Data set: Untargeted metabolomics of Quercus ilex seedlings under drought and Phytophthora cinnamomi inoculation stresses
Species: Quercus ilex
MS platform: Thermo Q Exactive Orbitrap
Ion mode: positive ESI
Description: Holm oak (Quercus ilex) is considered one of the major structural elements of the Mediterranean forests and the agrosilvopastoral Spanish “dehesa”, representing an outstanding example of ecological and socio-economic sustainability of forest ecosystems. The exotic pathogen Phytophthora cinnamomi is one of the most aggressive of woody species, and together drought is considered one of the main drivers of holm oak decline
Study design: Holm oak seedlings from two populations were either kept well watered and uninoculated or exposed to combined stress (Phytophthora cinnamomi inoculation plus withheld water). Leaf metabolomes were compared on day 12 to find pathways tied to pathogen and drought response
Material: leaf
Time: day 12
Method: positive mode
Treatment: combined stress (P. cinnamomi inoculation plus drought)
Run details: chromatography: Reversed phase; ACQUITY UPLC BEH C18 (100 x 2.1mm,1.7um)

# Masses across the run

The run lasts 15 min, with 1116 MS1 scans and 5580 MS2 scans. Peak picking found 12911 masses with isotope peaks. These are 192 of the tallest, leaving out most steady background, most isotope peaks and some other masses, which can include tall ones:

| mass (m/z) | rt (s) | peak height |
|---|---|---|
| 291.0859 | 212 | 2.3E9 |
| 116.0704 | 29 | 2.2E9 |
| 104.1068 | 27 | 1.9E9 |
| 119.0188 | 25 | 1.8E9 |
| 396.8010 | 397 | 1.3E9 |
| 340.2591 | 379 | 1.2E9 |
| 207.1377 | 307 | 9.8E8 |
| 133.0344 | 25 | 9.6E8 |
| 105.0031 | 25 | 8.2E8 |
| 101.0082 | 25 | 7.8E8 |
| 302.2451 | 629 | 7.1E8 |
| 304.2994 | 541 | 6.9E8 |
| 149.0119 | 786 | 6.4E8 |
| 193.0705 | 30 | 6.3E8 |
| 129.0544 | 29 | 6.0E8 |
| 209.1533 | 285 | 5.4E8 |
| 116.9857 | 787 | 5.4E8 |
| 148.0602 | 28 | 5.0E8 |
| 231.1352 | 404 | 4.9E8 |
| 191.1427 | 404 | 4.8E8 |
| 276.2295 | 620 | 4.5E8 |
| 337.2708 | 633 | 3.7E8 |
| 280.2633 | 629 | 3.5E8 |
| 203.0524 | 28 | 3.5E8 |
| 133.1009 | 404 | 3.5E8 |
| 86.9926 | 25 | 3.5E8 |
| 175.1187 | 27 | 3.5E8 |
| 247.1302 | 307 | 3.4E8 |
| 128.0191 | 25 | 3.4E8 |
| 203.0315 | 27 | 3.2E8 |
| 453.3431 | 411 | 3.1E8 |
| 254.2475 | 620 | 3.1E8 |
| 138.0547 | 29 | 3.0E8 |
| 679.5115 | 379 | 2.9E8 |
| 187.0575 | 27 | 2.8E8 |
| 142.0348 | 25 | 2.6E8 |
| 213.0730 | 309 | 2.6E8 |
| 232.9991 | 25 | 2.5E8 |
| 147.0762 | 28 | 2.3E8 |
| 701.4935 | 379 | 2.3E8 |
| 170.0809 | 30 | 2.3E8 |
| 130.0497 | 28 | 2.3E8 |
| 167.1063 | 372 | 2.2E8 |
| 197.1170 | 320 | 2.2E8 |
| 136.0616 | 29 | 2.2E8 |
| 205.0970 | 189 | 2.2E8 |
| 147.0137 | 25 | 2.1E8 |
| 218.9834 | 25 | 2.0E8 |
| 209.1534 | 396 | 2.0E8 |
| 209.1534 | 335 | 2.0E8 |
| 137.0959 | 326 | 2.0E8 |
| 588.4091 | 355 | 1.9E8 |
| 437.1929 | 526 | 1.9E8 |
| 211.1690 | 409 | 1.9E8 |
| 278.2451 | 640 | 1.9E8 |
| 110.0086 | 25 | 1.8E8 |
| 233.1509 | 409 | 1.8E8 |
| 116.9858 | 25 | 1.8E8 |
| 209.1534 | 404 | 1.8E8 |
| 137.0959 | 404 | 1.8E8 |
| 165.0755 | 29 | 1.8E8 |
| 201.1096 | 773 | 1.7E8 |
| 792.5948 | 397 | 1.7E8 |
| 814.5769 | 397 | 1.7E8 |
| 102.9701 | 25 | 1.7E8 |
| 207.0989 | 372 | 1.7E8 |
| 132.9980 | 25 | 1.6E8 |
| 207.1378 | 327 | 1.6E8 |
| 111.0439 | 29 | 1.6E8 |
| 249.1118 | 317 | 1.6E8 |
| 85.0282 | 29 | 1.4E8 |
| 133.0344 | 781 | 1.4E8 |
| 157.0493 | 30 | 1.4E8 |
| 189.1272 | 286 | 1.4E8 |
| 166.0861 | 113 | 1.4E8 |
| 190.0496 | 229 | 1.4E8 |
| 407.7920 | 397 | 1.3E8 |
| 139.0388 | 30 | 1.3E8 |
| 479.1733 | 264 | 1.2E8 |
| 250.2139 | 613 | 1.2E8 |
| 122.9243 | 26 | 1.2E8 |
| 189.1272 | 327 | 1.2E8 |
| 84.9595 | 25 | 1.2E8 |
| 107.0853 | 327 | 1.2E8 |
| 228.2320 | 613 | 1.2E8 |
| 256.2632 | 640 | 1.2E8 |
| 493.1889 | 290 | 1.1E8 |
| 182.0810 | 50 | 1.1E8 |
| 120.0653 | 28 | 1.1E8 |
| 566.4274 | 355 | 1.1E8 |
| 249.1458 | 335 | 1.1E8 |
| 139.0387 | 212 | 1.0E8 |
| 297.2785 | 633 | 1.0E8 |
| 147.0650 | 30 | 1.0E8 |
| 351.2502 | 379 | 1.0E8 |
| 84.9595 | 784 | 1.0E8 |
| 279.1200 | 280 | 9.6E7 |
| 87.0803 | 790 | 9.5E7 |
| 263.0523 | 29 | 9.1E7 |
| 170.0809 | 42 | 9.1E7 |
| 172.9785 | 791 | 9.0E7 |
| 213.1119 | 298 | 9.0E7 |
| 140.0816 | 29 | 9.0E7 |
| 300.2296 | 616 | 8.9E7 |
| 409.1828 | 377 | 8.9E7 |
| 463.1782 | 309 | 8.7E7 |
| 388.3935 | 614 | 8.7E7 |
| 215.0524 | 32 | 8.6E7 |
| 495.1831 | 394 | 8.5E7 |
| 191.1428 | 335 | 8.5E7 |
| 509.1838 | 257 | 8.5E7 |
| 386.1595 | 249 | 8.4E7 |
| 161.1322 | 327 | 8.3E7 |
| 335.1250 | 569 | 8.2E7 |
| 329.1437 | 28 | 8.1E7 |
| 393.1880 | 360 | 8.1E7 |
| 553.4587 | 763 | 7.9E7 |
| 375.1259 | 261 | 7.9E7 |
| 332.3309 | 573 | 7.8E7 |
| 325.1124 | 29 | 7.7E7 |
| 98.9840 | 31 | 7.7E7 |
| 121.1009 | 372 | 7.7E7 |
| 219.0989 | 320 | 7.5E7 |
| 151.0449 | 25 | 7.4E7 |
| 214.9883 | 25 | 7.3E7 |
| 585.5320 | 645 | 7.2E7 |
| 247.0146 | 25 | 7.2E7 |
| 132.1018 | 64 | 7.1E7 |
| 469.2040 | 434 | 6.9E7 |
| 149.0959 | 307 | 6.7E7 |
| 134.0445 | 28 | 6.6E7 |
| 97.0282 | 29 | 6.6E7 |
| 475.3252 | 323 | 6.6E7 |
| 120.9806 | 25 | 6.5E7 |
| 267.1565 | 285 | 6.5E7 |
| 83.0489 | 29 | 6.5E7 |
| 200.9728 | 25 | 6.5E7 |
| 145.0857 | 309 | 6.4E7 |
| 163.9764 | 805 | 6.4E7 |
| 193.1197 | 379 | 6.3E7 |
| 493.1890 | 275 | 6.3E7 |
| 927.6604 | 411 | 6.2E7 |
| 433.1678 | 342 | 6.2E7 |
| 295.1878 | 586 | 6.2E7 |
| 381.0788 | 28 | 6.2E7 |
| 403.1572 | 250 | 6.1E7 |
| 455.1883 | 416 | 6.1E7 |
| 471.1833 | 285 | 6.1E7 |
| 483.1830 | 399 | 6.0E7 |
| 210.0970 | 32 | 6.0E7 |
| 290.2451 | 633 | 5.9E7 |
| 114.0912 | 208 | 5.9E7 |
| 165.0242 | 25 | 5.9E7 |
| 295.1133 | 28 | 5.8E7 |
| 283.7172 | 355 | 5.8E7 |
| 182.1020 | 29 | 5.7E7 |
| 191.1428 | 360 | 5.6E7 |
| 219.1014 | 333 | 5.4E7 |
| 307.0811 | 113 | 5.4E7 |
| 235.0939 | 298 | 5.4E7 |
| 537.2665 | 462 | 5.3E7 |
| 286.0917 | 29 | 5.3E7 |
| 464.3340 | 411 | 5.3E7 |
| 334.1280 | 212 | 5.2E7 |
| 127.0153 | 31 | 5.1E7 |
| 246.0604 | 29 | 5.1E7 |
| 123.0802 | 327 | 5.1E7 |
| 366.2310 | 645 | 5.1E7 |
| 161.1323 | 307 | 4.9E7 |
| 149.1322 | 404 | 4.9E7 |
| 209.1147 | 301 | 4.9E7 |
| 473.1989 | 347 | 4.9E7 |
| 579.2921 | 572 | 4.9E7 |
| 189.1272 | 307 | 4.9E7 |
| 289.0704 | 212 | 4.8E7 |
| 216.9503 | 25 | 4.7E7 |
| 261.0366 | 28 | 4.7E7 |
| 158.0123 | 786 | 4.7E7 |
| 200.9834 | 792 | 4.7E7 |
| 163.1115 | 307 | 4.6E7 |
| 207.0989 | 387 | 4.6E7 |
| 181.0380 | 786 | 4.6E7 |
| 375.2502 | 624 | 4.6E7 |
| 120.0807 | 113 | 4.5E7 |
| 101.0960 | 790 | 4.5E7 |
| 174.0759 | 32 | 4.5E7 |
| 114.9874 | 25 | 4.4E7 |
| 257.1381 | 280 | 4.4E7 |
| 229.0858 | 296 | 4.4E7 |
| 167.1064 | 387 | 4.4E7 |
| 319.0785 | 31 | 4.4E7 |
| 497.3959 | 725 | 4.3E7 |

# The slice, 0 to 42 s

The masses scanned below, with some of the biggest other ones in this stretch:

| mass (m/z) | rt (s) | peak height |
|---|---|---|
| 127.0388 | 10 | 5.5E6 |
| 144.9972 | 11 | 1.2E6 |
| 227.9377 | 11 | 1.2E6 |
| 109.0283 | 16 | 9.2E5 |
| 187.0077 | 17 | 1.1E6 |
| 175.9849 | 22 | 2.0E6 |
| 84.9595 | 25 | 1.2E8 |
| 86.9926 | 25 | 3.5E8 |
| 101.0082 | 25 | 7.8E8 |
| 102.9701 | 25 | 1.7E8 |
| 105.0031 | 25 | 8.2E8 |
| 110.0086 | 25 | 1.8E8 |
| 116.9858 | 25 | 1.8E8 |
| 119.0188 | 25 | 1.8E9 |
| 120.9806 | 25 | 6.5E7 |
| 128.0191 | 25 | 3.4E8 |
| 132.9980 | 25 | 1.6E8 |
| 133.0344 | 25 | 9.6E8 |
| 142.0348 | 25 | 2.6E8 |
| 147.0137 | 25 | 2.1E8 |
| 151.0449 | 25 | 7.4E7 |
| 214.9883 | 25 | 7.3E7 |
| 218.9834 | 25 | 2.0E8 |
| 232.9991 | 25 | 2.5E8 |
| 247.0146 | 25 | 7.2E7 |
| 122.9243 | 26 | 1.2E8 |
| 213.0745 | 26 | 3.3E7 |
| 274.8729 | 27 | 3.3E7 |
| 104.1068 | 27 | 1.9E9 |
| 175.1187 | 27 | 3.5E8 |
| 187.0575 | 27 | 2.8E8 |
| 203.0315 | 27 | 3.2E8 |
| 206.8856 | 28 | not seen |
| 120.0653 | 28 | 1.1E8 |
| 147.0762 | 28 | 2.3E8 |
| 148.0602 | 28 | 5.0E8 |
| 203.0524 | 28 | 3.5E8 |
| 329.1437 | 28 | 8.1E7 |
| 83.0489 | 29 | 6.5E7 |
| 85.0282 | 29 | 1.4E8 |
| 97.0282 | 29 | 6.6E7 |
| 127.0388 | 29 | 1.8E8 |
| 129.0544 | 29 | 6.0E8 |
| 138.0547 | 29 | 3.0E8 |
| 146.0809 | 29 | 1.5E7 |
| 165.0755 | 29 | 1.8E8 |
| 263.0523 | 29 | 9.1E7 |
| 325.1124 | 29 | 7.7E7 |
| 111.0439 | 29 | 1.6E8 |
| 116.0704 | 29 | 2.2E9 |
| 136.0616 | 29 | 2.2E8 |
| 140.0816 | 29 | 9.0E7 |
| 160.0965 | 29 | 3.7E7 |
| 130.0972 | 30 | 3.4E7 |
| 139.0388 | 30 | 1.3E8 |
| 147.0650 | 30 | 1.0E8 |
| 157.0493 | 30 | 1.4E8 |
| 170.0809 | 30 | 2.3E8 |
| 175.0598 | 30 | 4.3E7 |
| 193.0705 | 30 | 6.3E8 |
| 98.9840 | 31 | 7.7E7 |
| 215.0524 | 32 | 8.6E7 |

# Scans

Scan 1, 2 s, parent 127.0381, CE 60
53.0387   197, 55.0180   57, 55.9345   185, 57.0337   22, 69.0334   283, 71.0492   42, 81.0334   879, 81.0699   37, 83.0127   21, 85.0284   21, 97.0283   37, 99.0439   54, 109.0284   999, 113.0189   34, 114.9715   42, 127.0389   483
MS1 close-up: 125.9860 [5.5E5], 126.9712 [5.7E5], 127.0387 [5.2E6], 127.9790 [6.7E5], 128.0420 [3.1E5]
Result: Neutral losses: H2O to 109.0284, CH2O2 to 81.0334, C2H2O3 to 53.0387. Small ions: 109.0284 C6H5O2+, 99.0439 C5H7O2+, 81.0334 C5H5O+, 69.0334 C4H5O+, 55.0180 C3H3O+, 53.0387 C4H5+.

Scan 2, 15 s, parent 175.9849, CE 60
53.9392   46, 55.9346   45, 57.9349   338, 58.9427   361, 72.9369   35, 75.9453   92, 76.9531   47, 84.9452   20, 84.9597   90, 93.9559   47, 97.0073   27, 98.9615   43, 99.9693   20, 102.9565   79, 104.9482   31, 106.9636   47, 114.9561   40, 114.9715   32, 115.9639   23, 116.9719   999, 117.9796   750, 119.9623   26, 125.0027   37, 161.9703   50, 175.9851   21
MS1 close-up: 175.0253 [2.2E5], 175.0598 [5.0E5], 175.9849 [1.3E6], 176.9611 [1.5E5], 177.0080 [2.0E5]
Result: Reads as inorganic or metal-containing ion.

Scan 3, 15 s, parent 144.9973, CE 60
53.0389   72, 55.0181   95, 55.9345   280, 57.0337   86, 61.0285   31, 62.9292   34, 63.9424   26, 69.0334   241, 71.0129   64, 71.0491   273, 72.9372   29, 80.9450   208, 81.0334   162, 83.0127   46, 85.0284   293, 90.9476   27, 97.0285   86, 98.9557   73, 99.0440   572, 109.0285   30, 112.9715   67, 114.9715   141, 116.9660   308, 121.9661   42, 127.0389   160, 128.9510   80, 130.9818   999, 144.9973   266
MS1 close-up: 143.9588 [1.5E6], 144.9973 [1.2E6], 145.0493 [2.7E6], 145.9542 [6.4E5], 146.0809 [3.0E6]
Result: Reads as inorganic or metal-containing ion. This scan alone may not settle the call. The spectrum may be mixed.

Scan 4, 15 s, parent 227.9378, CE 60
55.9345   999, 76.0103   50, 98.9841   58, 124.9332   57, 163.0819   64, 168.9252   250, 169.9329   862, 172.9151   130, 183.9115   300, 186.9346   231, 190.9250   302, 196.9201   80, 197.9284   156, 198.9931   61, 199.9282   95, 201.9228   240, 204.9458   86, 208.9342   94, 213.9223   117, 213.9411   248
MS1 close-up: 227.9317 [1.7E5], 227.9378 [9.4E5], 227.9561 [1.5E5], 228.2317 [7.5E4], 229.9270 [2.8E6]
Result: Reads as inorganic or metal-containing ion.

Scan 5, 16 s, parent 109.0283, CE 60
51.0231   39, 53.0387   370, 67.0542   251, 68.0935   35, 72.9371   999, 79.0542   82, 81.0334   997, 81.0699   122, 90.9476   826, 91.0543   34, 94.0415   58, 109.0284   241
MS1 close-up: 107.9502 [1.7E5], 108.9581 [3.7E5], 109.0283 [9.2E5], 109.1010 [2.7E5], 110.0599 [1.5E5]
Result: The ion is C6H5O2+. Some main peaks are unassigned, so the spectrum may be mixed.

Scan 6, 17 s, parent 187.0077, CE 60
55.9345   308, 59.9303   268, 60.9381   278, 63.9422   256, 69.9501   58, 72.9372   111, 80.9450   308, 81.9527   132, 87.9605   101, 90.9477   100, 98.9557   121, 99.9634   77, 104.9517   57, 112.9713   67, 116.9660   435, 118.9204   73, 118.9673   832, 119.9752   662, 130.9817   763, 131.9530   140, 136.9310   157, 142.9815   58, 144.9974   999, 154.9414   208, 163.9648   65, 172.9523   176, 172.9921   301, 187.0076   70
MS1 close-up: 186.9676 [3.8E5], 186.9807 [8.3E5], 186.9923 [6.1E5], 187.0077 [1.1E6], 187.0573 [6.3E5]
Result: Reads as inorganic or metal-containing ion. The spectrum may be mixed.

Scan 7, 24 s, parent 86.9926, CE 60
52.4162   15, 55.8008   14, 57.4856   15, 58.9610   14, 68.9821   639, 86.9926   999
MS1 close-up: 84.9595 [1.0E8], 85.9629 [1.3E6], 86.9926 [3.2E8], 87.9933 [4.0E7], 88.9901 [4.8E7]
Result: Reads as inorganic or metal-containing ion.

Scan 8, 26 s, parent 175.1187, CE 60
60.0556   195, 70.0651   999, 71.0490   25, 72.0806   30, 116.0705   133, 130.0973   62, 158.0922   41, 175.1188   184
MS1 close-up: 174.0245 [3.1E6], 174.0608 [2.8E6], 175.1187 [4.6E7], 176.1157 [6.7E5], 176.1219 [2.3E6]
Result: [M+H]+ of Arginine (C6H14N4O2); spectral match. C(=N)(N)NCCCC(N)C(=O)O No standard was run, so an isomer is possible. Compound class: Organic acids and derivatives / Carboxylic acids and derivatives.
Peak formulas, by exact mass: m/z 175.1188 precursor; m/z 158.0922 C6H12N3O2+ (NH3 lost); m/z 130.0973 C5H12N3O+ (CH3NO lost); m/z 116.0705 C5H10NO2+ from *CCCC(N)C(=O)O; m/z 72.0806 C4H10N+ (C2H5N3O2 lost); m/z 71.0490 C4H7O+ (C2H8N4O lost); m/z 70.0651 C4H8N+ (C2H7N3O2 lost)

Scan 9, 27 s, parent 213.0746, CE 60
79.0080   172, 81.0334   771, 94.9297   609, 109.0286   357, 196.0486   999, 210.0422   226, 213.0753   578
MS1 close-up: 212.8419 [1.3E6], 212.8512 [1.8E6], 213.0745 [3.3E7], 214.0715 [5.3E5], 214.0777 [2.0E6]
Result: Appears at about the same time as scan 8, and the two masses fit one molecule, C6H14N4O2, as [M+H]+ there and [M+K]+ here. [M+K]+ of C6H14N4O2; best candidate, uncertain: Arginine, NC(N)=NCCCC(N)C(=O)O. Class: Carboxylic acids and derivatives. Another ion of the same compound would help confirm this.
Peak formulas, by exact mass: m/z 213.0753 precursor; m/z 196.0486 C6H11KN3O2+ (NH3 lost)

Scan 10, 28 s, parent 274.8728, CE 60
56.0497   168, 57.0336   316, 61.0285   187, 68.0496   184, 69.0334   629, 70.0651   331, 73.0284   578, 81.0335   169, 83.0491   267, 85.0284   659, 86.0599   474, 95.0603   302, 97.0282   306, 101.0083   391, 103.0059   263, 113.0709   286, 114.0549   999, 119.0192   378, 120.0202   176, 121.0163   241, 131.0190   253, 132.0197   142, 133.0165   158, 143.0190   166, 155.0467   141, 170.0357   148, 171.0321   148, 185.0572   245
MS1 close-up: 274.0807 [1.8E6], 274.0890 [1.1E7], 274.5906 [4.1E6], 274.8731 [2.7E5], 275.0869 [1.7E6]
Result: Small ions: 73.0284 C3H5O2+, 70.0651 C4H8N+, 69.0334 C4H5O+, 68.0496 C4H6N+, 61.0285 C2H5O2+, 57.0336 C3H5O+, 56.0497 C3H6N+. The spectrum may be mixed.

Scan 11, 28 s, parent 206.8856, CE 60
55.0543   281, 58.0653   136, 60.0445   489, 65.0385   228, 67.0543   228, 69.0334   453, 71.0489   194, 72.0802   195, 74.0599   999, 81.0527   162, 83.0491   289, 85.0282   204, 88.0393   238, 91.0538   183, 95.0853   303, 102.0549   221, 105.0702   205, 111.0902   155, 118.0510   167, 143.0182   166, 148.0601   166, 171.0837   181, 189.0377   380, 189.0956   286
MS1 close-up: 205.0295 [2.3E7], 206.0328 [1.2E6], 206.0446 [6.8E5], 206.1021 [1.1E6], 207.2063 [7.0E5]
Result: Unassigned.

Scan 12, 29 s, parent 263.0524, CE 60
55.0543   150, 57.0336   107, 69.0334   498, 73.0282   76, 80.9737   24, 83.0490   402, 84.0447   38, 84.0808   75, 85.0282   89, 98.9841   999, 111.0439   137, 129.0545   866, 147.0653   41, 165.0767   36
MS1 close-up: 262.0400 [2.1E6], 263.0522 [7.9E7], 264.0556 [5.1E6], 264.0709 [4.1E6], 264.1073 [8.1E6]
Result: Tentatively Sorbitol-6-phosphate, O=P(O)(O)OCC(O)C(O)C(O)C(O)CO or a related isomer (C6H15O9P, [M+H]+).
Ranked candidates for C6H15O9P [M+H]+: 0.45 Sorbitol-6-phosphate, O=P(O)(O)OCC(O)C(O)C(O)C(O)CO; 0.04 O=P(O)(O)OC(CO)C(O)C(O)C(O)CO; 0.51 other
Peak formulas, by exact mass: m/z 129.0545 C6H9O3+; m/z 111.0439 C6H7O2+; m/z 98.9841 H4O4P+ (C6H12O5 lost); m/z 85.0282 C4H5O2+; m/z 83.0490 C5H7O+; m/z 73.0282 C3H5O2+; m/z 69.0334 C4H5O+; m/z 57.0336 C3H5O+; m/z 55.0543 C4H7+

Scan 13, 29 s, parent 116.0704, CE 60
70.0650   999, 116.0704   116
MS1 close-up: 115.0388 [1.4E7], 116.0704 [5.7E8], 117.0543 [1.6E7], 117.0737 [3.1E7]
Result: The ion is C5H10NO2+. This scan alone may not settle the call.
Ranked candidates: 0.24 NC(CCCO)C(=O)O as [M+H-H2O]+; 0.03 Proline, O=C(O)C1CCCN1 as [M+H]+; 0.73 other
Peak formulas, by exact mass: m/z 116.0704 precursor; m/z 70.0650 C4H8N+ (CH2O2 lost)

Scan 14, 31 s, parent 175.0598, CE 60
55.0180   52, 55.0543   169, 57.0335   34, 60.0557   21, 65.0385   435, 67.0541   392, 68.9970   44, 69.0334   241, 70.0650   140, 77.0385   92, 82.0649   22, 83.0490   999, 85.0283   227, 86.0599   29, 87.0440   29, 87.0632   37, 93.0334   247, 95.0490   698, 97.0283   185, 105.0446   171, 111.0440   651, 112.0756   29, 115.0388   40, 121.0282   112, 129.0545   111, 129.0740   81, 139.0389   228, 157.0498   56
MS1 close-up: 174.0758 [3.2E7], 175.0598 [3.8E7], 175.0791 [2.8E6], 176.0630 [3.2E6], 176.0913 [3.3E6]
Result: Putatively Quinic acid (C7H12O6, [M+H-H2O]+): O=C(O)C1(O)CC(O)C(O)C(O)C1 Regioisomers cannot be ruled out by MS2.
Peak formulas, by exact mass: m/z 157.0498 C7H9O4+ (H2O lost); m/z 139.0389 C7H7O3+ (2 H2O lost); m/z 129.0545 C6H9O3+ (CH2O2 lost); m/z 121.0282 C7H5O2+ (3 H2O lost); m/z 115.0388 C5H7O3+ (C2H4O2 lost); m/z 111.0440 C6H7O2+ (CH2O2 + H2O lost); m/z 97.0283 C5H5O2+ (C2H6O3 lost); m/z 95.0490 C6H7O+ (CH4O4 lost); m/z 93.0334 C6H5O+; m/z 87.0440 C4H7O2+ (C3H4O3 lost); m/z 85.0283 C4H5O2+ (C3H6O3 lost); m/z 83.0490 C5H7O+ (C2H4O4 lost); m/z 77.0385 C6H5+; m/z 69.0334 C4H5O+ (C3H6O4 lost); m/z 68.9970 C3HO2+ (C4H10O3 lost); m/z 67.0541 C5H7+ (C2H4O5 lost); m/z 65.0385 C5H5+ (C2H6O5 lost); m/z 55.0543 C4H7+ (C3H4O5 lost); m/z 55.0180 C3H3O+ (C4H8O4 lost)

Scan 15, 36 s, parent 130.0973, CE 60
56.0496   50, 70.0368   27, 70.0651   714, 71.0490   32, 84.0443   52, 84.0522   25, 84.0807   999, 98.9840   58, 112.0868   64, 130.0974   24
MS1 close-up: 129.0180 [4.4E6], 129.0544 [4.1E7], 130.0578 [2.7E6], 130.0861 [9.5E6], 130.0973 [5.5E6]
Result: The ion is C5H12N3O+. The spectrum may be mixed.

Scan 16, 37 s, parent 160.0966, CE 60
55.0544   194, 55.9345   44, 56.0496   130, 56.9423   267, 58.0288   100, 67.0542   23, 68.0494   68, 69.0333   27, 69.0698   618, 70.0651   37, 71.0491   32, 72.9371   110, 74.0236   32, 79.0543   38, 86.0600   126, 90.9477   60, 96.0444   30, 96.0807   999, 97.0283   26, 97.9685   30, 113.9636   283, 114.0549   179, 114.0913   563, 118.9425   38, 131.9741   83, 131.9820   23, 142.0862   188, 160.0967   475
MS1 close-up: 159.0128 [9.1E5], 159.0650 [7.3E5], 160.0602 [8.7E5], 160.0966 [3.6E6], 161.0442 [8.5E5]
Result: Ion C7H14NO3+, likely [M+H]+ of C7H13NO3; structure open. Class: Carboxylic acids and derivatives.
Ranked candidates for C7H13NO3 [M+H]+: 0.06 5-hydroxy-6-methylpiperidine-2-carboxylic acid, CC1NC(C(=O)O)CCC1O; 0.04 3-hydroxy-6-methylpiperidine-2-carboxylic acid, CC1CCC(O)C(C(=O)O)N1; 0.03 7-hydroxyazepane-2-carboxylic acid, O=C(O)C1CCCCC(O)N1; 0.87 other
Peak formulas, by exact mass: m/z 160.0967 precursor; m/z 142.0862 C7H12NO2+ (H2O lost); m/z 114.0913 C6H12NO+ (CH2O2 lost); m/z 114.0549 C5H8NO2+ (C2H6O lost); m/z 96.0807 C6H10N+ (CH2O2 + H2O lost); m/z 86.0600 C4H8NO+ (C3H6O2 lost); m/z 69.0698 C5H9+ (C2H5NO3 lost); m/z 68.0494 C4H6N+ (C3H8O3 lost); m/z 58.0288 C2H4NO+ (C5H10O2 lost); m/z 56.0496 C3H6N+ (C4H8O3 lost); m/z 55.0544 C4H7+ (C3H7NO3 lost)

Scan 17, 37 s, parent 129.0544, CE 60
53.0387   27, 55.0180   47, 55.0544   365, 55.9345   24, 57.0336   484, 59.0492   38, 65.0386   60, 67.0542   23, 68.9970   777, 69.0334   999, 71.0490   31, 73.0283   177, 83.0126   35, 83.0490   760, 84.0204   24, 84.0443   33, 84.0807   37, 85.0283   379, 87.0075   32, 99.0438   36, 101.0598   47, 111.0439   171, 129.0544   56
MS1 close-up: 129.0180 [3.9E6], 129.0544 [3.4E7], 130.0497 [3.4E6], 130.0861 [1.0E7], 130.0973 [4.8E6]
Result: The ion is C6H9O3+.
Peak formulas, by exact mass: m/z 129.0544 precursor; m/z 111.0439 C6H7O2+ (H2O lost); m/z 101.0598 C5H9O2+ (CO lost); m/z 85.0283 C4H5O2+ (C2H4O lost); m/z 83.0490 C5H7O+ (CH2O2 lost); m/z 73.0283 C3H5O2+ (C3H4O lost); m/z 69.0334 C4H5O+ (C2H4O2 lost); m/z 68.9970 C3HO2+ (C3H8O lost); m/z 65.0386 C5H5+ (CH2O2 + H2O lost); m/z 57.0336 C3H5O+ (C3H4O2 lost); m/z 55.0544 C4H7+ (C2H2O3 lost); m/z 55.0180 C3H3O+ (C3H6O2 lost)

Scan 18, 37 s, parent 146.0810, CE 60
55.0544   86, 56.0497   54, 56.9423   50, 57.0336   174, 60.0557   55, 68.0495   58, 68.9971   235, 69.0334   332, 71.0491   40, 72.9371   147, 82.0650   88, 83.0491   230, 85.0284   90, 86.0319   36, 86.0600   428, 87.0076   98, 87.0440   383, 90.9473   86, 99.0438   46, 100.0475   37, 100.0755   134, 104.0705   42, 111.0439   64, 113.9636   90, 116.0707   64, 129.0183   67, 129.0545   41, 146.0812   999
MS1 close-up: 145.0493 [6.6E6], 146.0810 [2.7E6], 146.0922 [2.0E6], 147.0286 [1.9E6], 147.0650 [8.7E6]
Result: Comes out with scan 17, and the two masses fit one molecule, C6H8O3, as [M+H]+ there and [M+NH4]+ here. So this ion is probably C6H12NO3+.
Peak formulas, by exact mass: m/z 146.0812 precursor; m/z 129.0545 C6H9O3+ (NH3 lost); m/z 116.0707 C5H10NO2+ (CH2O lost); m/z 111.0439 C6H7O2+ (H2O + NH3 lost); m/z 104.0705 C4H10NO2+ (C2H2O lost); m/z 100.0755 C5H10NO+ (CH2O2 lost); m/z 99.0438 C5H7O2+ (CH5NO lost); m/z 87.0440 C4H7O2+ (C2H5NO lost); m/z 87.0076 C3H3O3+ (C3H9N lost); m/z 86.0600 C4H8NO+ (C2H4O2 lost); m/z 85.0284 C4H5O2+ (C2H7NO lost); m/z 83.0491 C5H7O+ (CH5NO2 lost); m/z 82.0650 C5H8N+ (CH2O2 + H2O lost); m/z 71.0491 C4H7O+ (C2H5NO2 lost); m/z 69.0334 C4H5O+ (C2H7NO2 lost); m/z 68.9971 C3HO2+; m/z 68.0495 C4H6N+ (C2H6O3 lost); m/z 57.0336 C3H5O+ (C3H7NO2 lost); m/z 56.0497 C3H6N+ (C3H6O3 lost); m/z 55.0544 C4H7+ (C2H5NO3 lost)

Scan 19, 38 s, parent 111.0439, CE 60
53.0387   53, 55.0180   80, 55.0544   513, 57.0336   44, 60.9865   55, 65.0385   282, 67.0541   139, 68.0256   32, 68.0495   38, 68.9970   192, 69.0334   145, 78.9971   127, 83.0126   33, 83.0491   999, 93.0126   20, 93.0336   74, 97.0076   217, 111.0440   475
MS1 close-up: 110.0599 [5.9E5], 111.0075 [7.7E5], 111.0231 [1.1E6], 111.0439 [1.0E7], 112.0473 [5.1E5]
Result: Elutes with scan 12, whose fragments include this mass, so it may be a piece broken off in the ion source. Going by this scan only: The ion is C6H7O2+.
Peak formulas, by exact mass: m/z 111.0440 precursor; m/z 93.0336 C6H5O+ (H2O lost); m/z 83.0491 C5H7O+ (CO lost); m/z 69.0334 C4H5O+ (C2H2O lost); m/z 68.9970 C3HO2+ (C3H6 lost); m/z 67.0541 C5H7+ (CO2 lost); m/z 65.0385 C5H5+ (CH2O2 lost); m/z 57.0336 C3H5O+ (C3H2O lost); m/z 55.0544 C4H7+ (C2O2 lost); m/z 55.0180 C3H3O+ (C3H4O lost); m/z 53.0387 C4H5+ (C2H2O2 lost)

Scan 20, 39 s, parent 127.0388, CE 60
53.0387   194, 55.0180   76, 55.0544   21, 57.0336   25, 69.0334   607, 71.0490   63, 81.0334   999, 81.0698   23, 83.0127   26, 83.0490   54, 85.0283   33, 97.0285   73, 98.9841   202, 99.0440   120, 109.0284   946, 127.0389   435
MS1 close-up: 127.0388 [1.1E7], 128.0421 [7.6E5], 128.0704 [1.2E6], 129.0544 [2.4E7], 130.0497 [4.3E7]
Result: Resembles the [M+H-H2O]+ spectrum of Monomethyl glutaric acid (COC(=O)CCCC(=O)O, m/z 129.0546); the precursor differs by -H2. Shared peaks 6, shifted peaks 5. That gives C6H7O3+. The scaffold is a hypothesis.
Peak formulas, by exact mass: m/z 127.0389 precursor; m/z 109.0284 C6H5O2+ (H2O lost); m/z 99.0440 C5H7O2+ (CO lost); m/z 97.0285 C5H5O2+ (CH2O lost); m/z 85.0283 C4H5O2+ (C2H2O lost); m/z 83.0490 C5H7O+ (CO2 lost); m/z 83.0127 C4H3O2+ (C2H4O lost); m/z 81.0334 C5H5O+ (CH2O2 lost); m/z 71.0490 C4H7O+ (C2O2 lost); m/z 69.0334 C4H5O+ (C2H2O2 lost); m/z 57.0336 C3H5O+ (C3H2O2 lost); m/z 55.0544 C4H7+ (C2O3 lost); m/z 55.0180 C3H3O+ (C3H4O2 lost); m/z 53.0387 C4H5+ (C2H2O3 lost)

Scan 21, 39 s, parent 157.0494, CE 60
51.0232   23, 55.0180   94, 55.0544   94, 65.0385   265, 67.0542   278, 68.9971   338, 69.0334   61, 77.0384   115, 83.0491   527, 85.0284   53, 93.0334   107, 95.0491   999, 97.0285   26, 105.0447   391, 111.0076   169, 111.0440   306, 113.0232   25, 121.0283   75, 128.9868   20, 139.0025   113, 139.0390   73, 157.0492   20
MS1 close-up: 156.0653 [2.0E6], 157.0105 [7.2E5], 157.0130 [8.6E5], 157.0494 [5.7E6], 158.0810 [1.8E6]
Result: Comes out with scan 14, and together they fit one molecule, C7H12O6, as [M+H-H2O]+ there and [M+H-2H2O]+ here. The ion is then C7H9O4+.
Peak formulas, by exact mass: m/z 157.0492 precursor; m/z 139.0390 C7H7O3+ (H2O lost); m/z 121.0283 C7H5O2+ (2 H2O lost); m/z 111.0440 C6H7O2+ (CH2O2 lost); m/z 111.0076 C5H3O3+ (C2H6O lost); m/z 95.0491 C6H7O+ (CH2O3 lost); m/z 93.0334 C6H5O+ (CH2O2 + H2O lost); m/z 85.0284 C4H5O2+ (C3H4O2 lost); m/z 83.0491 C5H7O+ (C2H2O3 lost); m/z 77.0384 C6H5+ (CH4O4 lost); m/z 69.0334 C4H5O+ (C3H4O3 lost); m/z 68.9971 C3HO2+ (C4H8O2 lost); m/z 67.0542 C5H7+ (C2H2O4 lost); m/z 65.0385 C5H5+ (C2H4O4 lost); m/z 55.0544 C4H7+ (C3H2O4 lost); m/z 55.0180 C3H3O+ (C4H6O3 lost)

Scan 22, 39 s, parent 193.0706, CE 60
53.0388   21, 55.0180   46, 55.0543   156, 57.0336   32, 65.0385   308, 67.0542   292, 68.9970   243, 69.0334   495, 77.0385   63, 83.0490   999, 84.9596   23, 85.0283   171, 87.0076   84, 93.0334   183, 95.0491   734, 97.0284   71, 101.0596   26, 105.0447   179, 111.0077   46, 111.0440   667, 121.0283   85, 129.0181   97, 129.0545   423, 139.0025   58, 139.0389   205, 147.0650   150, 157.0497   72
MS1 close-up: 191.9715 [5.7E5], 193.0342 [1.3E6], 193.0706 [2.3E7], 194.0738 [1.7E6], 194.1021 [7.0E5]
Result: Elutes with scan 14, and the two masses fit one molecule, C7H12O6, as [M+H-H2O]+ there and [M+H]+ here. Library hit: Quinic acid; C7H12O6; [M+H]+; O=C(O)C1(O)CC(O)C(O)C(O)C1. No standard was run, so an isomer is possible.
Peak formulas, by exact mass: m/z 157.0497 C7H9O4+ (2 H2O lost); m/z 147.0650 C6H11O4+ (CH2O2 lost); m/z 139.0389 C7H7O3+ (3 H2O lost); m/z 129.0545 C6H9O3+ (CH2O2 + H2O lost); m/z 121.0283 C7H5O2+; m/z 111.0440 C6H7O2+; m/z 101.0596 C5H9O2+ (C2H4O4 lost); m/z 97.0284 C5H5O2+; m/z 95.0491 C6H7O+; m/z 93.0334 C6H5O+; m/z 87.0076 C3H3O3+ (C4H10O3 lost); m/z 85.0283 C4H5O2+ (C3H8O4 lost); m/z 83.0490 C5H7O+ (C2H6O5 lost); m/z 69.0334 C4H5O+ (C3H8O5 lost); m/z 68.9970 C3HO2+; m/z 67.0542 C5H7+ (C2H6O6 lost); m/z 65.0385 C5H5+; m/z 55.0543 C4H7+ (C3H6O6 lost)

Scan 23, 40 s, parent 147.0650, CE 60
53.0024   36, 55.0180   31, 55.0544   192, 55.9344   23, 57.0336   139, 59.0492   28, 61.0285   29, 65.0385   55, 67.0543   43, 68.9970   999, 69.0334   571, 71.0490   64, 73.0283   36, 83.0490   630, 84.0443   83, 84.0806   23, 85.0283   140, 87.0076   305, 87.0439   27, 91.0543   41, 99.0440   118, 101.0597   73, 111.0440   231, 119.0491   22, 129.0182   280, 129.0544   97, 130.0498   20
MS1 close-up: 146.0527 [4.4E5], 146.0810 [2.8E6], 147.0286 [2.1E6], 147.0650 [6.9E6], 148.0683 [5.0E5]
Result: The ion is C6H11O4+. Possibly formed in the source.
Peak formulas, by exact mass: m/z 129.0544 C6H9O3+ (H2O lost); m/z 111.0440 C6H7O2+ (2 H2O lost); m/z 101.0597 C5H9O2+ (CH2O2 lost); m/z 99.0440 C5H7O2+ (CH4O2 lost); m/z 87.0076 C3H3O3+ (C3H8O lost); m/z 85.0283 C4H5O2+ (C2H6O2 lost); m/z 83.0490 C5H7O+ (CH2O2 + H2O lost); m/z 71.0490 C4H7O+ (C2H4O3 lost); m/z 69.0334 C4H5O+ (C2H6O3 lost); m/z 68.9970 C3HO2+; m/z 67.0543 C5H7+ (CH4O4 lost); m/z 65.0385 C5H5+; m/z 57.0336 C3H5O+ (C3H6O3 lost); m/z 55.0544 C4H7+ (C2H4O4 lost)

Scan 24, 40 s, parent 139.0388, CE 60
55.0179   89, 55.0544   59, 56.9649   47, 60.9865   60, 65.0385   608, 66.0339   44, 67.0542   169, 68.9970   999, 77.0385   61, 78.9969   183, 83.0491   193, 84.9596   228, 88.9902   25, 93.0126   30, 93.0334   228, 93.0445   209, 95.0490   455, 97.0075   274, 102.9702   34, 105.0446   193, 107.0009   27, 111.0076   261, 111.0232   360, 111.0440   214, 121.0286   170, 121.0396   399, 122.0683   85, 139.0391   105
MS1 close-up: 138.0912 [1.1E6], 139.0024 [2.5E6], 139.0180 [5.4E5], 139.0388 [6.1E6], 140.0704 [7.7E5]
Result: The ion is C7H7O3+. Possibly formed in the source.
Peak formulas, by exact mass: m/z 139.0391 precursor; m/z 121.0286 C7H5O2+ (H2O lost); m/z 111.0440 C6H7O2+ (CO lost); m/z 111.0076 C5H3O3+ (C2H4 lost); m/z 95.0490 C6H7O+ (CO2 lost); m/z 93.0334 C6H5O+ (CH2O2 lost); m/z 83.0491 C5H7O+ (C2O2 lost); m/z 77.0385 C6H5+ (CH2O3 lost); m/z 68.9970 C3HO2+ (C4H6O lost); m/z 67.0542 C5H7+ (C2O3 lost); m/z 65.0385 C5H5+ (C2H2O3 lost); m/z 55.0544 C4H7+ (C3O3 lost); m/z 55.0179 C3H3O+ (C4H4O2 lost)

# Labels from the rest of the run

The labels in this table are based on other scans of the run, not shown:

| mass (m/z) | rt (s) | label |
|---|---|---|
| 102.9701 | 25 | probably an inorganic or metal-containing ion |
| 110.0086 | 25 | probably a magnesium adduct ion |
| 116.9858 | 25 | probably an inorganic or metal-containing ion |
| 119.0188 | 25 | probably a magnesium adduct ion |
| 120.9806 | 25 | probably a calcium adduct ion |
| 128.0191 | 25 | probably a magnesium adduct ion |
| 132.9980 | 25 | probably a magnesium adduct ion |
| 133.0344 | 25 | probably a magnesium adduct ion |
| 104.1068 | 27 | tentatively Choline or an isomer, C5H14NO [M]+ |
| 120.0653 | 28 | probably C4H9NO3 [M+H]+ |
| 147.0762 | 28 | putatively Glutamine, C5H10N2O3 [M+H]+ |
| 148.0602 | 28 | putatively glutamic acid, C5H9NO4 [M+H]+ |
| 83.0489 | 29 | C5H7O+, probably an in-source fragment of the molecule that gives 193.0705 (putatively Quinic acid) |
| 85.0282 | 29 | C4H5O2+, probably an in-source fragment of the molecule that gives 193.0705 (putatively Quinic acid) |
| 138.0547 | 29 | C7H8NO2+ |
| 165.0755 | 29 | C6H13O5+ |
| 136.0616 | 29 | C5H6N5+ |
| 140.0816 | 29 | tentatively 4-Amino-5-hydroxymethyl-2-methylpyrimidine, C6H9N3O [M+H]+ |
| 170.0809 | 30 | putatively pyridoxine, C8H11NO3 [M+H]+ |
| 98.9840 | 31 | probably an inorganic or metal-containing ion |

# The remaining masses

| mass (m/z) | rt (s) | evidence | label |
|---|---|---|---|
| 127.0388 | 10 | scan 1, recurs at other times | not assigned (perhaps background, or a peak's tail) |
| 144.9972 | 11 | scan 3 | probably an inorganic or metal-containing ion |
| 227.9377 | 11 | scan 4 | probably an inorganic or metal-containing ion |
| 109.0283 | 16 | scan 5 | probably C6H5O2+ (the spectrum may be mixed) |
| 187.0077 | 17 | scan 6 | probably an inorganic or metal-containing ion |
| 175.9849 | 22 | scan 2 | probably an inorganic or metal-containing ion |
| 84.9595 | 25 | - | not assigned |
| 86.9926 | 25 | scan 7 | probably an inorganic or metal-containing ion |
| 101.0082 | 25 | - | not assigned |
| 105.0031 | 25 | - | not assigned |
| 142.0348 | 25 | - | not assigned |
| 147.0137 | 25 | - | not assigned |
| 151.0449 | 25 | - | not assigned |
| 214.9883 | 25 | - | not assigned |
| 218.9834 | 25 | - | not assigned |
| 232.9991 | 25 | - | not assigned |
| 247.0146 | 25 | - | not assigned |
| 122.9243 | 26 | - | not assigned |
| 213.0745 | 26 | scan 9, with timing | probably [M+K]+ of the molecule that gives 175.1187 (putatively Arginine) |
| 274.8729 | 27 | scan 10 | not assigned |
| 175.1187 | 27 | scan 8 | putatively Arginine, C6H14N4O2 [M+H]+ |
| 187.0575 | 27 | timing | probably [M+Na]+ of the molecule that gives 165.0755 (C6H12O5) |
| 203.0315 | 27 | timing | probably [M+K]+ of the molecule that gives 165.0755 (C6H12O5) |
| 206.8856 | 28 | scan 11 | not assigned |
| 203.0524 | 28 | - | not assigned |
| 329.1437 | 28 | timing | probably [2M+H]+ of the molecule that gives 165.0755 (C6H12O5) |
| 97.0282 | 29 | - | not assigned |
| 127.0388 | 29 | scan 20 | C6H7O3+ |
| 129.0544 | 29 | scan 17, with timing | C6H9O3+, probably an in-source fragment of the molecule that gives 193.0705 (putatively Quinic acid) |
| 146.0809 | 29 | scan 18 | probably C6H11NO3 [M+H]+ (the spectrum may be mixed) |
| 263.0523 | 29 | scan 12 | tentatively Sorbitol-6-phosphate or an isomer, C6H15O9P [M+H]+ |
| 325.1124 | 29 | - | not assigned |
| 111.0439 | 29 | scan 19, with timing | C6H7O2+, probably an in-source fragment of the molecule that gives 193.0705 (putatively Quinic acid) |
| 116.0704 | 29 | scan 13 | probably C5H10NO2+ |
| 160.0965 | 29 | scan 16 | probably C7H13NO3 [M+H]+ |
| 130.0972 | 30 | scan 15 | probably C5H12N3O+ (the spectrum may be mixed) |
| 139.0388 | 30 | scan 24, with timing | C7H7O3+, probably an in-source fragment of the molecule that gives 193.0705 (putatively Quinic acid) |
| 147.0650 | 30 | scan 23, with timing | C6H11O4+, probably an in-source fragment of the molecule that gives 193.0705 (putatively Quinic acid) |
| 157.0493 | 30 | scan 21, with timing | probably [M+H-2H2O]+ of the molecule that gives 193.0705 (putatively Quinic acid) |
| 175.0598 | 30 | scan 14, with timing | probably [M+H-H2O]+ of the molecule that gives 193.0705 (putatively Quinic acid) |
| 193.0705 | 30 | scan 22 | putatively Quinic acid, C7H12O6 [M+H]+ |
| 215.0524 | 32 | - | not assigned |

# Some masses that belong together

- At 27 s, 2 masses probably come from one molecule, putatively Arginine (C6H14N4O2): 175.1187 [M+H]+ and 213.0745 [M+K]+.
- At 29 s, 4 masses probably come from one molecule, C6H12O5: 165.0755 [M+H]+, 187.0575 [M+Na]+, 203.0315 [M+K]+ and 329.1437 [2M+H]+.
- At 30 s, 9 masses probably come from one molecule, putatively Quinic acid (C7H12O6): 193.0705 [M+H]+, 175.0598 [M+H-H2O]+, 157.0493 [M+H-2H2O]+, 83.0489 fragment, 85.0282 fragment, 111.0439 fragment, 129.0544 fragment, 139.0388 fragment and 147.0650 fragment.